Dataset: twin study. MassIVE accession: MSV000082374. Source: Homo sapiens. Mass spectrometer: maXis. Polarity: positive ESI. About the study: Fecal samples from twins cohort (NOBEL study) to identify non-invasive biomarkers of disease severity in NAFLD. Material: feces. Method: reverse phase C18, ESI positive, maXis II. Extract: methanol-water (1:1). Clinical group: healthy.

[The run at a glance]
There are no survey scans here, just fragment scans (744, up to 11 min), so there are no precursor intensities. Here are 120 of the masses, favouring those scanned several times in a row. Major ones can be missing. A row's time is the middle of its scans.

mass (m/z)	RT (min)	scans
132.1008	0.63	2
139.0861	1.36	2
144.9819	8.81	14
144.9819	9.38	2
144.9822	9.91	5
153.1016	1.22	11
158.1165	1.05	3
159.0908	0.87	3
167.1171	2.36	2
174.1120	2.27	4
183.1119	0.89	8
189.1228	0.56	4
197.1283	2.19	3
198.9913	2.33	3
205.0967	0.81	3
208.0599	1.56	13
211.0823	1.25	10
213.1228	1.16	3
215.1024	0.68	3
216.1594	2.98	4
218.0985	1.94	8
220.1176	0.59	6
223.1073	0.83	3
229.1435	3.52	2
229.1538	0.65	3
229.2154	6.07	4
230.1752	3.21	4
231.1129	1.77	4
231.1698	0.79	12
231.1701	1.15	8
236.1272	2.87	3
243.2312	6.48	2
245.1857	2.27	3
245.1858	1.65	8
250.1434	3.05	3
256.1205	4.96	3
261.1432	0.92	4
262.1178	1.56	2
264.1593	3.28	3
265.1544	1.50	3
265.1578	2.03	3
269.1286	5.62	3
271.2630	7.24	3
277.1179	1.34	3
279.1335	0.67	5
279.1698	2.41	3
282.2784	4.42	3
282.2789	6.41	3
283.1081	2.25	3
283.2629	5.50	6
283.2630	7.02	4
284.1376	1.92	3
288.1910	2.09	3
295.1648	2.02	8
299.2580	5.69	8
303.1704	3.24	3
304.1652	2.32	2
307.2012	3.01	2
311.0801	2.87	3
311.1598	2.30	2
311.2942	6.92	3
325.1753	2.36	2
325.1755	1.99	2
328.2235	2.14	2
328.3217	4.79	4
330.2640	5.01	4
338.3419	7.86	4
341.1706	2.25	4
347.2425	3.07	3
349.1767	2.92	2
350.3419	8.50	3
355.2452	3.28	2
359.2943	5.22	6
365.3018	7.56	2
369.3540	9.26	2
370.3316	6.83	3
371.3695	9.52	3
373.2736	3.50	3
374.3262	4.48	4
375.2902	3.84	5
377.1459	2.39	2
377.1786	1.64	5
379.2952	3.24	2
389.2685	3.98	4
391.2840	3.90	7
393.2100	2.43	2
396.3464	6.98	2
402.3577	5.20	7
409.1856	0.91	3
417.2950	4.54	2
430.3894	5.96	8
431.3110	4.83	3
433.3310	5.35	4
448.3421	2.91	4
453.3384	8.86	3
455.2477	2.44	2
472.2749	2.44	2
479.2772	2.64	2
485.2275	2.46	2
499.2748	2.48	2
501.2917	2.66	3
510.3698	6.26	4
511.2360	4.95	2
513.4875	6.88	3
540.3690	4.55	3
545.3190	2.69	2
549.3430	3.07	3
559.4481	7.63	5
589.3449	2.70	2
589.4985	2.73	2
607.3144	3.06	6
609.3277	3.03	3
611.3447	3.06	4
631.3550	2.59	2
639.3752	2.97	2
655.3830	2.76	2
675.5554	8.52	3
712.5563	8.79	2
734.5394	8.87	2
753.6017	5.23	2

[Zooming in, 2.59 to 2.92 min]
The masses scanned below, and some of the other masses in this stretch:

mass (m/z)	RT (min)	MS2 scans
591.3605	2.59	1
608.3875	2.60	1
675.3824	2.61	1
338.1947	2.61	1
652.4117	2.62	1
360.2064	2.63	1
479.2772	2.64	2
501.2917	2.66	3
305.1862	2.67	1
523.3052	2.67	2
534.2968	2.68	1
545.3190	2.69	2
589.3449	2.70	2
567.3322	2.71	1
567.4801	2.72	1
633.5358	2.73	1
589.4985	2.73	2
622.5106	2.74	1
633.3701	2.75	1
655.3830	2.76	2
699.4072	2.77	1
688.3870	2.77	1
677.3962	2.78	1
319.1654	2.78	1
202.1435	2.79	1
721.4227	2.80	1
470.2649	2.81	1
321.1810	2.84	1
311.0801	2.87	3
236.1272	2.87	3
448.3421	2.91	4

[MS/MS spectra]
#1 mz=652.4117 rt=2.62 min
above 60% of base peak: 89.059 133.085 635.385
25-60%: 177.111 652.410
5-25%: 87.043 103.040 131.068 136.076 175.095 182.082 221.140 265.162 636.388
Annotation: [M+NH4]+ of C28H58O15, probably HO-PEG14-OH, OCCOCCOCCOCCOCCOCCOCCOCCOCCOCCOCCOCCOCCOCCO. Likely class: Organooxygen compounds.
Candidates for C28H58O15 [M+NH4]+, with the chance of each: HO-PEG14-OH, OCCOCCOCCOCCOCCOCCOCCOCCOCCOCCOCCOCCOCCOCCO: 0.83 | other: 0.17
Assigned peaks: 652.410 = C28H62NO15+ precursor | 635.385 = C28H59O15+ loss of NH3 | 265.162 = C12H25O6+ (*CCOCCOCCOCCOCCOCCO) | 182.082 = C9H12NO3+ | 177.111 = C8H17O4+ (*CCOCCOCCOCCO) | 175.095 = C8H15O4+ | 133.085 = C6H13O3+ (*CCOCCOCCO) | 131.068 = C6H11O3+ | 103.040 = C4H7O3+ | 89.059 = C4H9O2+ (*CCOCCO) | 87.043 = C4H7O2+

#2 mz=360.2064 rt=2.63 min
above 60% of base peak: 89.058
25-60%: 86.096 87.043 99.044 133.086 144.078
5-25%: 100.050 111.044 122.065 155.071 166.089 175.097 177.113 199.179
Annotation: By mass alone: 111.044 C6H7O2+, 89.058 C4H9O2+, 87.043 C4H7O2+, 86.096 C5H12N+.

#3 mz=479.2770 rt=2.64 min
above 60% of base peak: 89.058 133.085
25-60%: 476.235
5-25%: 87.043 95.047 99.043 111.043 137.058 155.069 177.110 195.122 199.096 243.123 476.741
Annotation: Tentative composition C23H44O8P+. This ion alone may not settle the call.
Assigned peaks: 243.123 = C12H19O5+ | 199.096 = C10H15O4+ | 195.122 = C8H19O5+ | 177.110 = C8H17O4+ | 155.069 = C8H11O3+ | 137.058 = C8H9O2+ | 133.085 = C6H13O3+ | 111.043 = C6H7O2+ | 99.043 = C5H7O2+ | 95.047 = C6H7O+ | 89.058 = C4H9O2+ | 87.043 = C4H7O2+

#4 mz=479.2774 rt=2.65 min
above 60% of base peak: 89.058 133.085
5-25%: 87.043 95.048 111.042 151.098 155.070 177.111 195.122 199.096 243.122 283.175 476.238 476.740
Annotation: Tentative composition C23H44O8P+. This ion alone may not settle the call.
Assigned peaks: 243.122 = C12H19O5+ | 199.096 = C10H15O4+ | 195.122 = C8H19O5+ | 177.111 = C8H17O4+ | 155.070 = C8H11O3+ | 133.085 = C6H13O3+ | 111.042 = C6H7O2+ | 95.048 = C6H7O+ | 89.058 = C4H9O2+ | 87.043 = C4H7O2+

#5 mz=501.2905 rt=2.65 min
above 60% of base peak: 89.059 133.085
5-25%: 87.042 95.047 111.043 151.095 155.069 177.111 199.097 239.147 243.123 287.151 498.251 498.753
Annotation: Tentative composition C22H45O12+. A better scan would help confirm this.
Assigned peaks: 243.123 = C12H19O5+ | 239.147 = C10H23O6+ | 199.097 = C10H15O4+ | 177.111 = C8H17O4+ | 155.069 = C8H11O3+ | 151.095 = C6H15O4+ | 133.085 = C6H13O3+ | 111.043 = C6H7O2+ | 89.059 = C4H9O2+ | 87.042 = C4H7O2+

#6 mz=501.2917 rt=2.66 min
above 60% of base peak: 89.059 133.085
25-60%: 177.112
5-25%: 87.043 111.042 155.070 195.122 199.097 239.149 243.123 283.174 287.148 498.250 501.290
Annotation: Tentative composition C22H45O12+. A better scan would help confirm this.
Assigned peaks: 501.290 = C22H45O12+ precursor | 283.174 = C12H27O7+ | 243.123 = C12H19O5+ | 239.149 = C10H23O6+ | 199.097 = C10H15O4+ | 195.122 = C8H19O5+ | 177.112 = C8H17O4+ | 155.070 = C8H11O3+ | 133.085 = C6H13O3+ | 111.042 = C6H7O2+ | 89.059 = C4H9O2+ | 87.043 = C4H7O2+

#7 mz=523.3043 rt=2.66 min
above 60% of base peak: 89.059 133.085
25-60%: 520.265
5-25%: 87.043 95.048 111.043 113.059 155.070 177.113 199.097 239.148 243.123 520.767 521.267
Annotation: Tentative composition C30H44NaO6+. A better scan would help confirm this.
Assigned peaks: 243.123 = C12H19O5+ | 239.148 = C10H23O6+ | 155.070 = C8H11O3+ | 113.059 = C6H9O2+ | 111.043 = C6H7O2+ | 95.048 = C6H7O+ | 87.043 = C4H7O2+

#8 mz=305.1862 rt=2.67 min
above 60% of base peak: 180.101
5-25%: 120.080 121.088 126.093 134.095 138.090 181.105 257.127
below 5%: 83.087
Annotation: Likely formula C17H24N2O3 ([M+H]+, ion C17H25N2O3+). A better scan would help confirm this.
Assigned peaks: 257.127 = C15H17N2O2+ | 180.101 = C10H14NO2+ loss of C7H11NO | 138.090 = C8H12NO+ loss of C9H13NO2 | 134.095 = C9H12N+ loss of C8H13NO3 | 120.080 = C8H10N+ loss of C9H15NO3 | 83.087 = C6H11+

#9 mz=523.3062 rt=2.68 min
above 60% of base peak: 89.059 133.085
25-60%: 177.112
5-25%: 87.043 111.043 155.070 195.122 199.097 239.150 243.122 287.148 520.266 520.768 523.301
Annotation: Tentative composition C30H44NaO6+. A better scan would help confirm this.
Assigned peaks: 523.301 = C30H44NaO6+ precursor | 287.148 = C14H23O6+ | 243.122 = C12H19O5+ | 239.150 = C10H23O6+ | 195.122 = C8H19O5+ | 155.070 = C8H11O3+ | 111.043 = C6H7O2+ | 87.043 = C4H7O2+

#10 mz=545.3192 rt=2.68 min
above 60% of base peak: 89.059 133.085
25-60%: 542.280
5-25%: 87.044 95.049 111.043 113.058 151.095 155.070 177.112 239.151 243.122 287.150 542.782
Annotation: Composition C24H49O13+; not identified further. A better scan would help confirm this.
Candidates for C24H48O13 [M+H]+, with the chance of each: O=CCOCCOCCOCCOCCOCCOCCOCCOCCOCCOCCOCCO: 0.16 | other: 0.84
Assigned peaks: 287.150 = C14H23O6+ | 243.122 = C12H19O5+ | 177.112 = C8H17O4+ | 155.070 = C8H11O3+ | 151.095 = C6H15O4+ | 133.085 = C6H13O3+ | 113.058 = C6H9O2+ | 111.043 = C6H7O2+ | 95.049 = C6H7O+ | 89.059 = C4H9O2+ | 87.044 = C4H7O2+

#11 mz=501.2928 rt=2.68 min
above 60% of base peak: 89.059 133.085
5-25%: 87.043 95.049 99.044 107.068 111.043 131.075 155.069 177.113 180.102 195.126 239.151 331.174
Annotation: Tentative composition C22H45O12+. A better scan would help confirm this.
Assigned peaks: 155.069 = C8H11O3+ | 133.085 = C6H13O3+ | 111.043 = C6H7O2+ | 107.068 = C4H11O3+ | 99.044 = C5H7O2+ | 95.049 = C6H7O+ | 89.059 = C4H9O2+ | 87.043 = C4H7O2+

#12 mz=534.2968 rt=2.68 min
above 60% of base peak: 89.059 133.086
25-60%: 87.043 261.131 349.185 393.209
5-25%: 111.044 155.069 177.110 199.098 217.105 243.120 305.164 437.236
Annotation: By mass alone: 89.059 C4H9O2+, 87.043 C4H7O2+.

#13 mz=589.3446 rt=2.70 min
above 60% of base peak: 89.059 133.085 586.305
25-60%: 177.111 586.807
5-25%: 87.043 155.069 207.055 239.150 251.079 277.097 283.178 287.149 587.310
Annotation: By mass alone: 89.059 C4H9O2+, 87.043 C4H7O2+.

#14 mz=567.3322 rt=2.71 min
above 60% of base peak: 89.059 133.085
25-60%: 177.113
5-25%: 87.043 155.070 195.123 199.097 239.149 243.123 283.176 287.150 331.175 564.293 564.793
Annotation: Candidate ion formulas, none certain: C34H47O7+ 0.21. By mass alone: 89.059 C4H9O2+, 87.043 C4H7O2+.

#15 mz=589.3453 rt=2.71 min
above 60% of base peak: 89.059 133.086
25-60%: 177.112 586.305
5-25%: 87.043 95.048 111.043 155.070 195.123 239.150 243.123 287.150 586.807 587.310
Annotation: By mass alone: 89.059 C4H9O2+, 87.043 C4H7O2+.

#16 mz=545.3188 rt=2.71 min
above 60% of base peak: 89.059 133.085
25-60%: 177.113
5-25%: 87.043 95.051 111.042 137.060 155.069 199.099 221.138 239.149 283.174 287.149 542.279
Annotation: Composition C24H49O13+; not identified further. A better scan would help confirm this.
Candidates for C24H48O13 [M+H]+, with the chance of each: O=CCOCCOCCOCCOCCOCCOCCOCCOCCOCCOCCOCCO: 0.16 | other: 0.84
Assigned peaks: 287.149 = C14H23O6+ | 283.174 = C12H27O7+ | 239.149 = C10H23O6+ | 221.138 = C10H21O5+ | 177.113 = C8H17O4+ | 155.069 = C8H11O3+ | 137.060 = C8H9O2+ | 133.085 = C6H13O3+ | 111.042 = C6H7O2+ | 89.059 = C4H9O2+ | 87.043 = C4H7O2+

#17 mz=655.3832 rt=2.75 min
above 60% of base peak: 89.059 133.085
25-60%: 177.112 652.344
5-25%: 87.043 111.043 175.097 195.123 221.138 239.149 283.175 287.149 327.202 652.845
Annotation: Candidate ion formulas, none certain: C38H55O9+ 0.14. By mass alone: 89.059 C4H9O2+, 87.043 C4H7O2+.

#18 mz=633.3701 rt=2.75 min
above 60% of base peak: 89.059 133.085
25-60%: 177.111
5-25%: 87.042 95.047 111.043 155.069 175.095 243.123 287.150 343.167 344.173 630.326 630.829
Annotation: By mass alone: 89.059 C4H9O2+, 87.042 C4H7O2+.

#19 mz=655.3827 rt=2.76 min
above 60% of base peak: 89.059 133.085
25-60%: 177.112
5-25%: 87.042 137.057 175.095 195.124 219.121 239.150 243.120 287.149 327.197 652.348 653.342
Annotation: By mass alone: 89.059 C4H9O2+, 87.042 C4H7O2+.

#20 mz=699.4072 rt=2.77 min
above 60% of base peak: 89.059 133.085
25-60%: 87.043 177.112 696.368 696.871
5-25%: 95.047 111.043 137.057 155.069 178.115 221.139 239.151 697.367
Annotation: Tentatively Ala-Leu-Phe, CC(C)CC(NC(=O)C(C)N)C(=O)NC(Cc1ccccc1)C(=O)O or a related isomer (C18H27N3O4, [2M+H]+). This ion alone may not settle the call.
Assigned peaks: 155.069 = C8H11O3+ | 111.043 = C6H7O2+ | 95.047 = C6H7O+ | 87.043 = C4H7O2+

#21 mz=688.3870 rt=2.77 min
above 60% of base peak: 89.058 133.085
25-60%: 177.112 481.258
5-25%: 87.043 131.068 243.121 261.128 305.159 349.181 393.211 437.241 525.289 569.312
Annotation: Candidate ion formulas, none certain: C34H58NO13+ 0.20. By mass alone: 89.058 C4H9O2+, 87.043 C4H7O2+.

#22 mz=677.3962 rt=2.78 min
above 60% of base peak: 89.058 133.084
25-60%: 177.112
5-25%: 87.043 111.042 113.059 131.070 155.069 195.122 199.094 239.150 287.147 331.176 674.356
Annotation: By mass alone: 89.058 C4H9O2+, 87.043 C4H7O2+.

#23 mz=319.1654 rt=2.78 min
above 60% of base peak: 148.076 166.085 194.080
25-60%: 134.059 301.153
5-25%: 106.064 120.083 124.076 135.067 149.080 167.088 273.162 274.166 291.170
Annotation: Likely formula C17H22N2O4 ([M+H]+, ion C17H23N2O4+).
Assigned peaks: 301.153 = C17H21N2O3+ loss of H2O | 291.170 = C16H23N2O3+ loss of CO | 194.080 = C10H12NO3+ loss of C7H11NO | 166.085 = C9H12NO2+ loss of C8H11NO2 | 148.076 = C9H10NO+ loss of C8H13NO3 | 134.059 = C8H8NO+ loss of C9H15NO3 | 124.076 = C7H10NO+ loss of C10H13NO3 | 106.064 = C7H8N+

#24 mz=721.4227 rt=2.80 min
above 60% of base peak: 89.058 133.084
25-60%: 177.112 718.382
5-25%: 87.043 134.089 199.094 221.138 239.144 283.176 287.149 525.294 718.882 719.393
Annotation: By mass alone: 89.058 C4H9O2+, 87.043 C4H7O2+.

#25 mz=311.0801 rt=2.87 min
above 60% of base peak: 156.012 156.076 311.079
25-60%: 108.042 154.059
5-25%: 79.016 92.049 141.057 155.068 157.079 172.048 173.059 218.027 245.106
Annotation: [M+H]+ of C12H14N4O4S, probably Sulfadimethoxine, COc1cc(NS(=O)(=O)c2ccc(N)cc2)nc(OC)n1. Likely class: Benzene and substituted derivatives.
Candidates for C12H14N4O4S [M+H]+, with the chance of each: Sulfadimethoxine, COc1cc(NS(=O)(=O)c2ccc(N)cc2)nc(OC)n1: 0.76 | sulphamoprine, COc1cc(OC)nc(NS(=O)(=O)c2ccc(N)cc2)n1: 0.09 | Sulfadoxine, COc1ncnc(NS(=O)(=O)c2ccc(N)cc2)c1OC: 0.05 | other: 0.10
Assigned peaks: 311.079 = C12H15N4O4S+ precursor | 218.027 = C11H8NO2S+ loss of CH7N3O2 | 172.048 = C9H6N3O+ loss of C3H9NO3S | 156.076 = C6H10N3O2+ (*Nc1cc(OC)nc(OC)n1) | 156.012 = C6H6NO2S+ (*S(=O)(=O)c1ccc(N)cc1) | 154.059 = C6H8N3O2+ (*Nc1cc(OC)nc(OC)n1) | 92.049 = C6H6N+ (*c1ccc(N)cc1)

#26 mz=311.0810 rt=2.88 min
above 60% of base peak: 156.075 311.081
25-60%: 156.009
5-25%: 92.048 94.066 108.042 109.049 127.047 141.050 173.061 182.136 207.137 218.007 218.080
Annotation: Tentatively Sulfadimethoxine, COc1cc(NS(=O)(=O)c2ccc(N)cc2)nc(OC)n1 (C12H14N4O4S, [M+H]+). Likely class: Benzene and substituted derivatives.
Candidates for C12H14N4O4S [M+H]+, with the chance of each: Sulfadimethoxine, COc1cc(NS(=O)(=O)c2ccc(N)cc2)nc(OC)n1: 0.58 | Sulfadoxine, COc1ncnc(NS(=O)(=O)c2ccc(N)cc2)c1OC: 0.10 | sulphamoprine, COc1cc(OC)nc(NS(=O)(=O)c2ccc(N)cc2)n1: 0.07 | COc1cc(NS(=O)(=O)c2ccc(N)cc2)nc(CO)n1 (in silico): 0.03 | other: 0.22
Assigned peaks: 311.081 = C12H15N4O4S+ precursor | 173.061 = C8H13O2S+ loss of C4H2N4O2 | 156.075 = C6H10N3O2+ loss of C6H5NO2S | 92.048 = C6H6N+

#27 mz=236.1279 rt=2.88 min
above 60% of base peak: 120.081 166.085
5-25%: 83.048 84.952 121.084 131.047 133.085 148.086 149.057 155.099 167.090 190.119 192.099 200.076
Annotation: Tentatively Phe-C4:0, CCCC(=O)NC(Cc1ccccc1)C(=O)O (C13H17NO3, [M+H]+).
Candidates for C13H17NO3 [M+H]+, with the chance of each: Phe-C4:0, CCCC(=O)NC(Cc1ccccc1)C(=O)O: 0.51 | 2-(2-methylpropanoylamino)-3-phenylpropanoic acid, CC(C)C(=O)NC(Cc1ccccc1)C(=O)O: 0.18 | other: 0.31
Assigned peaks: 192.099 = C11H14NO2+ loss of C2H4O | 166.085 = C9H12NO2+ loss of C4H6O | 131.047 = C9H7O+ loss of C4H11NO2 | 120.081 = C8H10N+ loss of C5H8O3 | 83.048 = C5H7O+ loss of C8H11NO2

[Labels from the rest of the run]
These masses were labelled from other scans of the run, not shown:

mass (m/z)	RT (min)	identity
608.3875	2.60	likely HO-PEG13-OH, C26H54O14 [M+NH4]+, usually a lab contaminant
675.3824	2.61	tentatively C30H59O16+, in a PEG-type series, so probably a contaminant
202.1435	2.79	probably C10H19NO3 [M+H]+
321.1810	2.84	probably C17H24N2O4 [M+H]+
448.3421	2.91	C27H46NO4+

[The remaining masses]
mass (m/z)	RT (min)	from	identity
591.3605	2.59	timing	probably [M+H]+ of the molecule that gives 608.3875 (likely HO-PEG13-OH), usually a lab contaminant
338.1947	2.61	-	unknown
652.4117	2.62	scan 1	likely HO-PEG14-OH, C28H58O15 [M+NH4]+, usually a lab contaminant
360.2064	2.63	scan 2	unknown
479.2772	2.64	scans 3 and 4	tentatively C23H44O8P+, in a PEG-type series, so probably a contaminant
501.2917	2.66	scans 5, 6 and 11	tentatively C22H45O12+, in a PEG-type series, so probably a contaminant
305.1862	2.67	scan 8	probably C17H24N2O3 [M+H]+
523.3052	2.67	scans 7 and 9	tentatively C30H44NaO6+, in a PEG-type series, so probably a contaminant
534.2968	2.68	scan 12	unknown
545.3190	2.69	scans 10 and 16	probably C24H49O13+, in a PEG-type series, so probably a contaminant
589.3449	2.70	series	likely an ethoxylated polymer, in a series 44.026 Da apart in neutral mass
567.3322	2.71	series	likely an ethoxylated polymer, in a series 44.026 Da apart in neutral mass
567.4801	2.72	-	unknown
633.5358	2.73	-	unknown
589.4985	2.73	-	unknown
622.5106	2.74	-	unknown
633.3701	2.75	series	likely an ethoxylated polymer, in a series 44.026 Da apart in neutral mass
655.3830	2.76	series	likely an ethoxylated polymer, in a series 44.026 Da apart in neutral mass
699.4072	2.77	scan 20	tentatively Ala-Leu-Phe or an isomer, C18H27N3O4 [2M+H]+
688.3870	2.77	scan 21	unknown
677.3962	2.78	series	likely an ethoxylated polymer, in a series 44.026 Da apart in neutral mass
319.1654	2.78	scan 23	probably C17H22N2O4 [M+H]+
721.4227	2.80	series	likely an ethoxylated polymer, in a series 44.026 Da apart in neutral mass
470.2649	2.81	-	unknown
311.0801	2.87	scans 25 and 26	likely Sulfadimethoxine, C12H14N4O4S [M+H]+, often an added standard
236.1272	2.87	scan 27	tentatively Phe-C4:0, C13H17NO3 [M+H]+

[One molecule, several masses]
- At 2.60 min, 2 masses probably come from one molecule, likely HO-PEG13-OH (C26H54O14), usually a lab contaminant: 608.3875 [M+NH4]+ and 591.3605 [M+H]+.